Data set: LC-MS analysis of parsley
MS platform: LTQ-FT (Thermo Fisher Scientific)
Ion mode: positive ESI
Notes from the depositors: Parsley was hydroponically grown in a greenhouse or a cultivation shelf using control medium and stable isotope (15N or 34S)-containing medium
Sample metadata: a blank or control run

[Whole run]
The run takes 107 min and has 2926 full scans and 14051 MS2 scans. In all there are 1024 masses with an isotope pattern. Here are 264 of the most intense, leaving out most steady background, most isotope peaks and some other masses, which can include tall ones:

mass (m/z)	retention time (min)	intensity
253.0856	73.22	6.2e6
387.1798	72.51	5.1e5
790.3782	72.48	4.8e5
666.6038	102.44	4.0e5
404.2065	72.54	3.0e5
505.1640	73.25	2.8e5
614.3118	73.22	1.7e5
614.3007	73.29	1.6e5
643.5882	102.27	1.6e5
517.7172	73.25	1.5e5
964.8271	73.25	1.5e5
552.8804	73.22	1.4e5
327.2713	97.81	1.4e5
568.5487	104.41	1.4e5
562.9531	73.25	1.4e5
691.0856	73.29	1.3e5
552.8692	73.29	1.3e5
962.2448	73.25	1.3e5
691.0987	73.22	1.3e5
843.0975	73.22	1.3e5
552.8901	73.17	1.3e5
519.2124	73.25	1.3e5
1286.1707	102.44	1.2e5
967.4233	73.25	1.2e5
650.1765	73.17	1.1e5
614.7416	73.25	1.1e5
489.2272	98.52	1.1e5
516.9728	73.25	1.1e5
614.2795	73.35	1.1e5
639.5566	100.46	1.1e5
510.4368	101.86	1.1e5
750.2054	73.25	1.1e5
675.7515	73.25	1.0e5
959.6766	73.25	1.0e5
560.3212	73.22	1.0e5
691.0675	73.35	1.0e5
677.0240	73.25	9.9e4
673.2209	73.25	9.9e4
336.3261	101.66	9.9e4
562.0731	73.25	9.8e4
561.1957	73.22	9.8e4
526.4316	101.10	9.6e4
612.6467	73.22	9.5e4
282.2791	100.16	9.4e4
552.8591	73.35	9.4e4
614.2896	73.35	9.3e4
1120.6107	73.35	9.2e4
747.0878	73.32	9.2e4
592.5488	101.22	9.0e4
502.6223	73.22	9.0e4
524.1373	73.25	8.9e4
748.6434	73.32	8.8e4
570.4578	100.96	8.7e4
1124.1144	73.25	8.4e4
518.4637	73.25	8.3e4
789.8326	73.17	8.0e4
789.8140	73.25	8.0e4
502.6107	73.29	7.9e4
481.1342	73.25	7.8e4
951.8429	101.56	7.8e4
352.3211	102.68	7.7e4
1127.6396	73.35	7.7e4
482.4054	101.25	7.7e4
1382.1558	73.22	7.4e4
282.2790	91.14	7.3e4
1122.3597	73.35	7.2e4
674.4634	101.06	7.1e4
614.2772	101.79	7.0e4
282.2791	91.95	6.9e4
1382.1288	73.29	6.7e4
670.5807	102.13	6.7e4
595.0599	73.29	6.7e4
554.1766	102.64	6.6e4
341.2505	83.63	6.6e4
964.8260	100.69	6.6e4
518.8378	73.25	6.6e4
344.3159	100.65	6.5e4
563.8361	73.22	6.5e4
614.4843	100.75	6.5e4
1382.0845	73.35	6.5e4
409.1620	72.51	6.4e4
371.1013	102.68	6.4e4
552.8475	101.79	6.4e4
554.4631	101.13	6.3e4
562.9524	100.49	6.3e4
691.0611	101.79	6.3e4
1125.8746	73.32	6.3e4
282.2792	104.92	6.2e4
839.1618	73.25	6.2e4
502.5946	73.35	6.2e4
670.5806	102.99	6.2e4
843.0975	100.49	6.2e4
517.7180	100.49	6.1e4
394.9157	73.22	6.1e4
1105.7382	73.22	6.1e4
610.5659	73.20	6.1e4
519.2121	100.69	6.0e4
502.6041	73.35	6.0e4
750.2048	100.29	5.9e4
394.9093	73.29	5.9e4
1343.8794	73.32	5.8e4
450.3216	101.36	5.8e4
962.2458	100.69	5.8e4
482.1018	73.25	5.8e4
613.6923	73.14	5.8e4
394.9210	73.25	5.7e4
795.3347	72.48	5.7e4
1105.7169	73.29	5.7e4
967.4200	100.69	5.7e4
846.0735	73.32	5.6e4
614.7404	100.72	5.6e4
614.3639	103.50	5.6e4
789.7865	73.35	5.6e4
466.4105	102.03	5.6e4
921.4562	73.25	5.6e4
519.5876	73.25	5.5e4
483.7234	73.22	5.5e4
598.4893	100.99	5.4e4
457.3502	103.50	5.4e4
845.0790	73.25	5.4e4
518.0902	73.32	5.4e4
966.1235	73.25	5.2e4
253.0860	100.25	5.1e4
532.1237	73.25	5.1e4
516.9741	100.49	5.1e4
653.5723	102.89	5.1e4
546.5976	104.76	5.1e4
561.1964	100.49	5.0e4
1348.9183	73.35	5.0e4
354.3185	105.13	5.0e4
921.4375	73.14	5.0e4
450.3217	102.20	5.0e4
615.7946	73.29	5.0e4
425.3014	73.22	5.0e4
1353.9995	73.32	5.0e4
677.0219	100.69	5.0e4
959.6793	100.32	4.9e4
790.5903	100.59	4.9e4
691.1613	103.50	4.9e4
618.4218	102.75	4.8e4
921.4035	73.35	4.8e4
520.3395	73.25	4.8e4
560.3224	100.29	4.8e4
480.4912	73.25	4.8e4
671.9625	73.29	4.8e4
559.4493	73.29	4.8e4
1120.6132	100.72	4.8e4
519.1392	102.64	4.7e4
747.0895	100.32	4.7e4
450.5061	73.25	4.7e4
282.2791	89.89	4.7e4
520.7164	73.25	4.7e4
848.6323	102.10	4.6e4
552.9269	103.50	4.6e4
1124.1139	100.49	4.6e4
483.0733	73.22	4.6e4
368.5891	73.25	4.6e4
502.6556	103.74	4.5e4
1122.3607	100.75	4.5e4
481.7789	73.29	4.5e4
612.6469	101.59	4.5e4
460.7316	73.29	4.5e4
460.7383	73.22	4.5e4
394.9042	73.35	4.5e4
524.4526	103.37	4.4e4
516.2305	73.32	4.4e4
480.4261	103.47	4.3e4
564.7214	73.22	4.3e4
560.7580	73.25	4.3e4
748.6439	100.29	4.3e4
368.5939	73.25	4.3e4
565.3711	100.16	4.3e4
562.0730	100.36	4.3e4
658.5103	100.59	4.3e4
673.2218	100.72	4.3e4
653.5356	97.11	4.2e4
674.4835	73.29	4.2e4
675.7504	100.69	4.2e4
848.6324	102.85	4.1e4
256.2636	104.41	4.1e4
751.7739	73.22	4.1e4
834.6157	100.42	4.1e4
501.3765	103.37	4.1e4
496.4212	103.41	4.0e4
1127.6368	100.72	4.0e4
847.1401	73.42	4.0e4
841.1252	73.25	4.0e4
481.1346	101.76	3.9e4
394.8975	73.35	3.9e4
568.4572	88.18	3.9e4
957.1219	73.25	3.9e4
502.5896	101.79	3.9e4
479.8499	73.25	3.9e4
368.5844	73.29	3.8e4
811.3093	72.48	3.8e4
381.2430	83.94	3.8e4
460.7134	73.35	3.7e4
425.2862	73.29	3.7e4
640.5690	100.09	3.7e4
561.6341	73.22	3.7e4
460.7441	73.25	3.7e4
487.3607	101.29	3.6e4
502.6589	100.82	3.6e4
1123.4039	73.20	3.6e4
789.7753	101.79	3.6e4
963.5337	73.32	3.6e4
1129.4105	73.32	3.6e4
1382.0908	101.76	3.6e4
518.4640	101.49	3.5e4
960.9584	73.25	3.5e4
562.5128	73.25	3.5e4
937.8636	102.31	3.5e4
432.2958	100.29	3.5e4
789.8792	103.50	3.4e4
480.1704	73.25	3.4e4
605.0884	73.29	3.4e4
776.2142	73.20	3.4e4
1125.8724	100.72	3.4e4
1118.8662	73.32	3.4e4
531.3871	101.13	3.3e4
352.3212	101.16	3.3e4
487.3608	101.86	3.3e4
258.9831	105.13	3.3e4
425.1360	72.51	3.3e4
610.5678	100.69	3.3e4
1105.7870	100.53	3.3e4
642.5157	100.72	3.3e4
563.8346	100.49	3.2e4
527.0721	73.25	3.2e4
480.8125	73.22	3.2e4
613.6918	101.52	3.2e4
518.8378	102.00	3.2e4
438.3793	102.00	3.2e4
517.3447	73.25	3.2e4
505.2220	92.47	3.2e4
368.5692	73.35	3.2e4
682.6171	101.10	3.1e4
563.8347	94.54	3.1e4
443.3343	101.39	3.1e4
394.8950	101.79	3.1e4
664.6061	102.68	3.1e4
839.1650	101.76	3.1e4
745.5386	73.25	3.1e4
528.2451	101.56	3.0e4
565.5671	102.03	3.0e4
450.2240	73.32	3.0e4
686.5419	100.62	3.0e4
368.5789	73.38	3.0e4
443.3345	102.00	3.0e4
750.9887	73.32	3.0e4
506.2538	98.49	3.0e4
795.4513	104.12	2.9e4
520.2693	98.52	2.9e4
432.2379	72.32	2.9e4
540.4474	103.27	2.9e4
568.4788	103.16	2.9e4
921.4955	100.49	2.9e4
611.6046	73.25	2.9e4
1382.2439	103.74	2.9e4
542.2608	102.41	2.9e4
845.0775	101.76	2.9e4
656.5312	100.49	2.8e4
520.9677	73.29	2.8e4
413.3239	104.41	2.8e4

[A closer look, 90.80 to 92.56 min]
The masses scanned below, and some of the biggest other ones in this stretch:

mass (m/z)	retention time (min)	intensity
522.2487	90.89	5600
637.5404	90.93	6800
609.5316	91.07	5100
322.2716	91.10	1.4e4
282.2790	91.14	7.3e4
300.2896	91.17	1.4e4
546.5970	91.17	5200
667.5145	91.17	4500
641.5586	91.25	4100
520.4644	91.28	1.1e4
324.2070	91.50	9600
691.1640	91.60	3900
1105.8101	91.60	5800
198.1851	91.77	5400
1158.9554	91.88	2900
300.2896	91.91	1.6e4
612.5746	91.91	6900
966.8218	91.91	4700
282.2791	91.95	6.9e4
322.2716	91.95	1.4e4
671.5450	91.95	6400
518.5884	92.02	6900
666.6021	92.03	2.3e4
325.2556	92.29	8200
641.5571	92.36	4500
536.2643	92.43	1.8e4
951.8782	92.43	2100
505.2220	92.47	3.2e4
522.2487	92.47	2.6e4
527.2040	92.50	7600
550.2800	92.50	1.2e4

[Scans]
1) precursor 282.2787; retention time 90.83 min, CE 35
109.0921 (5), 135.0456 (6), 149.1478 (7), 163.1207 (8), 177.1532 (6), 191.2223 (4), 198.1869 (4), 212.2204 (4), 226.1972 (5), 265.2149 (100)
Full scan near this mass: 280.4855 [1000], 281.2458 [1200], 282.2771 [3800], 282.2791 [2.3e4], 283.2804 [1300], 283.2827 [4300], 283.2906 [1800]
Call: Ion formula probably C18H36NO+. Some main peaks are unassigned, so the spectrum may be mixed.

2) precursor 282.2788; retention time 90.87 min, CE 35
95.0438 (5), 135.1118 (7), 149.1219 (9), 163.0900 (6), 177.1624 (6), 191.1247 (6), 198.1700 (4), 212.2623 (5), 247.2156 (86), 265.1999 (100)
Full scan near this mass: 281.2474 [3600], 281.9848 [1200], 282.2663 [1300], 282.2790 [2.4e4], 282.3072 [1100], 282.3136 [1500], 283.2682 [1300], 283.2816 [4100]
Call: Ion formula probably C18H36NO+. Some main peaks are unassigned, so the spectrum may be mixed.

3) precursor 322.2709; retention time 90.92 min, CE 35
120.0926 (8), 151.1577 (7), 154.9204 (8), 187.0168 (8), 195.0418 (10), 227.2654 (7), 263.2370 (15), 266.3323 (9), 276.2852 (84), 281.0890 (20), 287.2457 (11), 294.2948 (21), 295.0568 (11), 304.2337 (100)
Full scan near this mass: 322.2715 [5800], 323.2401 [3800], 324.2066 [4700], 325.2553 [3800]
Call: Ion formula probably C18H37NNaO2+. This ion alone may not settle the call. Some main peaks are unassigned, so the spectrum may be mixed.

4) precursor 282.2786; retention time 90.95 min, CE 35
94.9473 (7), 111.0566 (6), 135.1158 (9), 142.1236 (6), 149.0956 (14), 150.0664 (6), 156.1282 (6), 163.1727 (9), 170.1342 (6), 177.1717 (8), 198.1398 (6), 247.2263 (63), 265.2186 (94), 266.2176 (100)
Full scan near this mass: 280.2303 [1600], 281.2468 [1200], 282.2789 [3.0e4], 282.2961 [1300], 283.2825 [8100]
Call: Ion formula probably C18H36NO+. A better scan would help confirm this. Some main peaks are unassigned, so the spectrum may be mixed.

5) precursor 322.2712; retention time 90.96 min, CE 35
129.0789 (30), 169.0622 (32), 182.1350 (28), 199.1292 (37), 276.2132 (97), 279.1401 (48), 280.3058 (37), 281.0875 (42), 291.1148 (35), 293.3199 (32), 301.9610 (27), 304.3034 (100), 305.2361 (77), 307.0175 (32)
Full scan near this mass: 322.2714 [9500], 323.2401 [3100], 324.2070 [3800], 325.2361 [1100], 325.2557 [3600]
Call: Ion formula probably C18H37NNaO2+. This ion alone may not settle the call. Some main peaks are unassigned, so the spectrum may be mixed.

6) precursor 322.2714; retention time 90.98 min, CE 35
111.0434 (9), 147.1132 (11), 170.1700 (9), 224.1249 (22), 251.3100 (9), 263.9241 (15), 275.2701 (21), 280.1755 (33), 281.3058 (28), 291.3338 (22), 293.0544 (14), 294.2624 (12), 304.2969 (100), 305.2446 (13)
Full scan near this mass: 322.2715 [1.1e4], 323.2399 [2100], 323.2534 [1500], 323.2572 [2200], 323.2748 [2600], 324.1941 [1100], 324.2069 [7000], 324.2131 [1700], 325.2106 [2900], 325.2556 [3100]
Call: Ion formula probably C18H37NNaO2+. This ion alone may not settle the call. Some main peaks are unassigned, so the spectrum may be mixed.

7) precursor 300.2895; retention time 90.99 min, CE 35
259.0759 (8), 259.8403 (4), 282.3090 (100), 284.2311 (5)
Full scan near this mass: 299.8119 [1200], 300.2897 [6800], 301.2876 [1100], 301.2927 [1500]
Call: Ion formula probably C18H38NO2+. Some main peaks are unassigned, so the spectrum may be mixed.

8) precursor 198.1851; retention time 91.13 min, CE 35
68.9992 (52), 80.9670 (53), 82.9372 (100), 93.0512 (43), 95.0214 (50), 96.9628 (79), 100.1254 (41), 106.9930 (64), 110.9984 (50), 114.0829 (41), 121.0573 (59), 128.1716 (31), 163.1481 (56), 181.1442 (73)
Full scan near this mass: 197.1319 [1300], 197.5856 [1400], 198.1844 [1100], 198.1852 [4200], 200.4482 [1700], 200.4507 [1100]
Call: Ion formula probably C12H24NO+. Some main peaks are unassigned, so the spectrum may be mixed.

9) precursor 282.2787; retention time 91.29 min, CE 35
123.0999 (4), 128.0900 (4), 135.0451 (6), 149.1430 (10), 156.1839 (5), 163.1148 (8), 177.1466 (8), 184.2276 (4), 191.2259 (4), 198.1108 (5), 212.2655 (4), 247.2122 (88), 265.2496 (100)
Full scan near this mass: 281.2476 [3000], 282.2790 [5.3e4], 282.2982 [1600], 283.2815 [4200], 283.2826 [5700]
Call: Ion formula probably C18H36NO+.

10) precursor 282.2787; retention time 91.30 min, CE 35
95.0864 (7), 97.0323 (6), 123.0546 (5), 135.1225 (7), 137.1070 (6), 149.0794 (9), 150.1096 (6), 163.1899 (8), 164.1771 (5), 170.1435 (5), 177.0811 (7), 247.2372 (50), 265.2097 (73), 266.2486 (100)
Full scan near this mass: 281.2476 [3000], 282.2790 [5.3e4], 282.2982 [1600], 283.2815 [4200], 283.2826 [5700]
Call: Ion formula probably C18H36NO+. Some main peaks are unassigned, so the spectrum may be mixed.

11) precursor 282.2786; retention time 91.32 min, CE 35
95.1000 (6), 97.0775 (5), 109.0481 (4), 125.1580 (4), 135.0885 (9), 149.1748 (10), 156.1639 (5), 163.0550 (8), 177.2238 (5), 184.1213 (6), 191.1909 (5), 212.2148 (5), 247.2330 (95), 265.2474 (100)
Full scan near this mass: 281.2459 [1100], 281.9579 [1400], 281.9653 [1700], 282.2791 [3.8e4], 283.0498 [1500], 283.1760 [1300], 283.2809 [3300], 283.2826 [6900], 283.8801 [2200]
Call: Ion formula probably C18H36NO+. Some main peaks are unassigned, so the spectrum may be mixed.

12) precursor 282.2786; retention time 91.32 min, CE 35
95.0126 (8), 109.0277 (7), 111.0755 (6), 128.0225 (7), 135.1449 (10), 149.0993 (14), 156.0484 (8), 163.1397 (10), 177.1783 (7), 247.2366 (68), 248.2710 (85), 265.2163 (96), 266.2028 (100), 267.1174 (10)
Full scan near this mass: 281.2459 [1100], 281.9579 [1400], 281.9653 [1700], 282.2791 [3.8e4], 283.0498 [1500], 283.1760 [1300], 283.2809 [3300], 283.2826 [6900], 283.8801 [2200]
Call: Ion formula probably C18H36NO+. This ion alone may not settle the call. Some main peaks are unassigned, so the spectrum may be mixed.

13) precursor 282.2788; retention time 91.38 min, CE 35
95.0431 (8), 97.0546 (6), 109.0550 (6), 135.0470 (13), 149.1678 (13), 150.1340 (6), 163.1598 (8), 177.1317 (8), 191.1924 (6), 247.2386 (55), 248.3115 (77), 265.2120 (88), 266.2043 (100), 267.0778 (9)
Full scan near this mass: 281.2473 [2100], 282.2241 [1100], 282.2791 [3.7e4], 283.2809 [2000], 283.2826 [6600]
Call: Ion formula probably C18H36NO+. Some main peaks are unassigned, so the spectrum may be mixed.

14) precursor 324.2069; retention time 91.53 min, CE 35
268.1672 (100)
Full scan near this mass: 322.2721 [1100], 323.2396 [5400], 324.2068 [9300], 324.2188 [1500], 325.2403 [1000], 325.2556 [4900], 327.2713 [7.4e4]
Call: Ion formula probably C20H26N3O+. A better scan would help confirm this.

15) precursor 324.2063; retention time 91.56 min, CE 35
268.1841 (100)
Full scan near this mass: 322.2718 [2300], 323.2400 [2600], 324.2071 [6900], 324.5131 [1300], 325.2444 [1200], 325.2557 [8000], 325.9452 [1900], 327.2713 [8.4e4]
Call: Ion formula probably C20H26N3O+. A better scan would help confirm this.

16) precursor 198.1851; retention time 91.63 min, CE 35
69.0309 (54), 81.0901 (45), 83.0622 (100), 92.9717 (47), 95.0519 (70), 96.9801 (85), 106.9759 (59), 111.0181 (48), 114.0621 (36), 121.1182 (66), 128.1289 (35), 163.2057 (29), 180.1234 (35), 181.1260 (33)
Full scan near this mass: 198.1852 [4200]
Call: Ion formula probably C12H24NO+. Some main peaks are unassigned, so the spectrum may be mixed.

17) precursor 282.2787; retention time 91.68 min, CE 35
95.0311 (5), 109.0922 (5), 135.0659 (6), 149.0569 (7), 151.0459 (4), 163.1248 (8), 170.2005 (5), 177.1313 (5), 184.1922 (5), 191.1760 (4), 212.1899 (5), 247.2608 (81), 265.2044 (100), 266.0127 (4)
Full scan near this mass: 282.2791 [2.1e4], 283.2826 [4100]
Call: Ion formula probably C18H36NO+. A better scan would help confirm this. Some main peaks are unassigned, so the spectrum may be mixed.

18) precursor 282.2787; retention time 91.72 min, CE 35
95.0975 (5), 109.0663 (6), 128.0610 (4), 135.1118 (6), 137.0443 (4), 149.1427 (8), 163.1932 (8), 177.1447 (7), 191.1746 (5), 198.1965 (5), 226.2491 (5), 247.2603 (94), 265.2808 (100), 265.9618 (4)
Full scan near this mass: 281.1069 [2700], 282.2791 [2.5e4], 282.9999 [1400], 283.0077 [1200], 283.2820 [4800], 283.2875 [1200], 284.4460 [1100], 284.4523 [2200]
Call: Ion formula probably C18H36NO+. Some main peaks are unassigned, so the spectrum may be mixed.

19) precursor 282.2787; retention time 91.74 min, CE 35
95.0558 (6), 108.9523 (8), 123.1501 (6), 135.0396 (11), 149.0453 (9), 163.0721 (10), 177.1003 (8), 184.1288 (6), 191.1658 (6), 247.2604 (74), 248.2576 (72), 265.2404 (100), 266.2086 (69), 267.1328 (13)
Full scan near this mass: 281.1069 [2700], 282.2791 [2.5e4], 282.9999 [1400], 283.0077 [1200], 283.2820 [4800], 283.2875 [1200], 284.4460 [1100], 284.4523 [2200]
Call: Ion formula probably C18H36NO+. Some main peaks are unassigned, so the spectrum may be mixed.

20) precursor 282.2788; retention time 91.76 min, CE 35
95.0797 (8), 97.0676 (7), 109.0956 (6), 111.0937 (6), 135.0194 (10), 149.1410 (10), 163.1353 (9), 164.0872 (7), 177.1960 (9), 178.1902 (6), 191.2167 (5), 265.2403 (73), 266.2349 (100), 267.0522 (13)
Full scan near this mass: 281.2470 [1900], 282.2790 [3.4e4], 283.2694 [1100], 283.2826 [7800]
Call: Ion formula probably C18H36NO+. Some main peaks are unassigned, so the spectrum may be mixed.

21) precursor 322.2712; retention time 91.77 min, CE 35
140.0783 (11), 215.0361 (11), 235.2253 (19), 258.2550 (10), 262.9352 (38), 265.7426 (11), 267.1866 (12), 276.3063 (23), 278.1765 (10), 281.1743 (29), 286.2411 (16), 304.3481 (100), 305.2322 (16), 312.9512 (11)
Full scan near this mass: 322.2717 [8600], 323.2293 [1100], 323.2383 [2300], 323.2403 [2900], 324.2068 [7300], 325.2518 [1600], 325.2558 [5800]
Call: Ion formula probably C18H37NNaO2+. This ion alone may not settle the call. Some main peaks are unassigned, so the spectrum may be mixed.

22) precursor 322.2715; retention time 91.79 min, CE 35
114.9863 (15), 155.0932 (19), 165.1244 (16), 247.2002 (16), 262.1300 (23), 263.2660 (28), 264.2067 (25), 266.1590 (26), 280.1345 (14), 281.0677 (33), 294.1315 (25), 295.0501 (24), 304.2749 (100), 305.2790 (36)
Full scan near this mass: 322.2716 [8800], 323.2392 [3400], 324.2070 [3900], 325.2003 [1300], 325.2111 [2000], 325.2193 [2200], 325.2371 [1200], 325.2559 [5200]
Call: Ion formula probably C18H37NNaO2+. This ion alone may not settle the call. Some main peaks are unassigned, so the spectrum may be mixed.

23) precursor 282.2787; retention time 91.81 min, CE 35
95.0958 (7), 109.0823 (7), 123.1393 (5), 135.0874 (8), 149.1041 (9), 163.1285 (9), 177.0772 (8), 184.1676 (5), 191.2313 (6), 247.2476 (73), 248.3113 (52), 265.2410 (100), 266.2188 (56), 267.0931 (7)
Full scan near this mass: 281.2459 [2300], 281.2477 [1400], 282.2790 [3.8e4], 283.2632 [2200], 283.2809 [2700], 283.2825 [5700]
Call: Ion formula probably C18H36NO+. Some main peaks are unassigned, so the spectrum may be mixed.

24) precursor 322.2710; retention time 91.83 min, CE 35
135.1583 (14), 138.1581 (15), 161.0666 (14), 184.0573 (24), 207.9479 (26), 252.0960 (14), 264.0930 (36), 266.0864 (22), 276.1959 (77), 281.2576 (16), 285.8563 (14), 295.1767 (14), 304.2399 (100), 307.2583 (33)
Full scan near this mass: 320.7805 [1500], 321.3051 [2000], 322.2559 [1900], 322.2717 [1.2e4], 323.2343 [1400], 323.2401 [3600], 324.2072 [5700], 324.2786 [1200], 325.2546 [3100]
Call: Ion formula probably C18H37NNaO2+. This ion alone may not settle the call. Some main peaks are unassigned, so the spectrum may be mixed.

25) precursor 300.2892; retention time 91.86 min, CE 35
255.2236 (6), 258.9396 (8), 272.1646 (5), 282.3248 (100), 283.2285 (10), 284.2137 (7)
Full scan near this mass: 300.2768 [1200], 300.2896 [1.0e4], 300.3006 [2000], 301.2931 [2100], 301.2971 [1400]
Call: Ion formula probably C18H38NO2+. Some main peaks are unassigned, so the spectrum may be mixed.

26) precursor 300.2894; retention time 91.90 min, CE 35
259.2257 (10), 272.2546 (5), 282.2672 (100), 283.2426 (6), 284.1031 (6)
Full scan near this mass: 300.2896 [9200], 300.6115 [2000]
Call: Ion formula probably C18H38NO2+. Some main peaks are unassigned, so the spectrum may be mixed.

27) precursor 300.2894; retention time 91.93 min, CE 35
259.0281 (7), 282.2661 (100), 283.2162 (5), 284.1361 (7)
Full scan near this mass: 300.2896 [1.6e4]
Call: Ion formula probably C18H38NO2+. Some main peaks are unassigned, so the spectrum may be mixed.

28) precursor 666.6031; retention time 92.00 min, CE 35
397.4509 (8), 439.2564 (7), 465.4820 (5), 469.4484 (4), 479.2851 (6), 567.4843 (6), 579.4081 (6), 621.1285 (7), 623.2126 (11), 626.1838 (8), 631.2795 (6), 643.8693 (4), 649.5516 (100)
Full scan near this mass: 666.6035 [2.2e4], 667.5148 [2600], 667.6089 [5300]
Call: Ion formula probably C41H80NO5+. Some main peaks are unassigned, so the spectrum may be mixed.

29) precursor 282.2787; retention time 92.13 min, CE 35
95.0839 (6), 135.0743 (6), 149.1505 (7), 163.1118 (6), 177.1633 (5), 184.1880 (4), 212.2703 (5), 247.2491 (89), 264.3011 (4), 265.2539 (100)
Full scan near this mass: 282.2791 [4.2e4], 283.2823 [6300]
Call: Ion formula probably C18H36NO+.

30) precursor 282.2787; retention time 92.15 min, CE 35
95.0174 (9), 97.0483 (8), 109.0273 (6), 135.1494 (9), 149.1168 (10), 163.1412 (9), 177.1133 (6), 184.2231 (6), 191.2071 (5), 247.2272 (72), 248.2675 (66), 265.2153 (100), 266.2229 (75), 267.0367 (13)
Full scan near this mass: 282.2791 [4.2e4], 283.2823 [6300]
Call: Ion formula probably C18H36NO+. Some main peaks are unassigned, so the spectrum may be mixed.

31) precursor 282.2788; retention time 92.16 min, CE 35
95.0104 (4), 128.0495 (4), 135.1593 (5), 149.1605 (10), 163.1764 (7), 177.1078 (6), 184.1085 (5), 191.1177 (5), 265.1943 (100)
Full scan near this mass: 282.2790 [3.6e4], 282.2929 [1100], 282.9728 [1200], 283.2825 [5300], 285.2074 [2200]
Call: Ion formula probably C18H36NO+. Some main peaks are unassigned, so the spectrum may be mixed.

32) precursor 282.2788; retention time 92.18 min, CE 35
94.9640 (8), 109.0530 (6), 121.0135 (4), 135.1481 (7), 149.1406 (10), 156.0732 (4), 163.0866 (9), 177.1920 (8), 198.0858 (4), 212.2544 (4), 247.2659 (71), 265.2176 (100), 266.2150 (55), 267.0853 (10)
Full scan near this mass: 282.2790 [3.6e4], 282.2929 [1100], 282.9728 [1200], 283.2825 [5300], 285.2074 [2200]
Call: Ion formula probably C18H36NO+. A better scan would help confirm this. Some main peaks are unassigned, so the spectrum may be mixed.

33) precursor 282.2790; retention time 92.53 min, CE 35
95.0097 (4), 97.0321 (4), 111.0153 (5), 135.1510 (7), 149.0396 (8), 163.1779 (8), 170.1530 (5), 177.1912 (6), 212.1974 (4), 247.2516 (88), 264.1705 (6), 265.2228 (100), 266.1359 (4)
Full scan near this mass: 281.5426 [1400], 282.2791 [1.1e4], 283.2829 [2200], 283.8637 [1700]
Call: Ion formula probably C18H36NO+. Some main peaks are unassigned, so the spectrum may be mixed.

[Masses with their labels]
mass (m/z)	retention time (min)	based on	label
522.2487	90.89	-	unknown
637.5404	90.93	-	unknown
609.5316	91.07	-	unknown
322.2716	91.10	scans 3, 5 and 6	tentatively C18H37NNaO2+ (the spectrum may be mixed)
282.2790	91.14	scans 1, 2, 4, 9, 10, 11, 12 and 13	tentatively C18H36NO+ (the spectrum may be mixed)
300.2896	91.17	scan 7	tentatively C18H38NO2+ (the spectrum may be mixed)
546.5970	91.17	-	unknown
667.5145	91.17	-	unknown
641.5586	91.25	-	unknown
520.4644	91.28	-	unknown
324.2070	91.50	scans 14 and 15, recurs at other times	tentatively C20H26N3O+ (perhaps background, or a peak's tail)
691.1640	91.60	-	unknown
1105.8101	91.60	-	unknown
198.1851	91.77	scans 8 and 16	tentatively C12H24NO+ (the spectrum may be mixed)
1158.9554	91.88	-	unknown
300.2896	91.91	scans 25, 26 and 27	tentatively C18H38NO2+ (the spectrum may be mixed)
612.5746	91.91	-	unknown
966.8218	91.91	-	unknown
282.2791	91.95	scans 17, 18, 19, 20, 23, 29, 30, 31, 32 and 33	tentatively C18H36NO+ (the spectrum may be mixed)
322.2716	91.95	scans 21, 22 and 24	tentatively C18H37NNaO2+ (the spectrum may be mixed)
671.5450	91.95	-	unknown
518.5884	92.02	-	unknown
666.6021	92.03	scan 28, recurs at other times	tentatively C41H80NO5+ (the spectrum may be mixed) (perhaps background, or a peak's tail)
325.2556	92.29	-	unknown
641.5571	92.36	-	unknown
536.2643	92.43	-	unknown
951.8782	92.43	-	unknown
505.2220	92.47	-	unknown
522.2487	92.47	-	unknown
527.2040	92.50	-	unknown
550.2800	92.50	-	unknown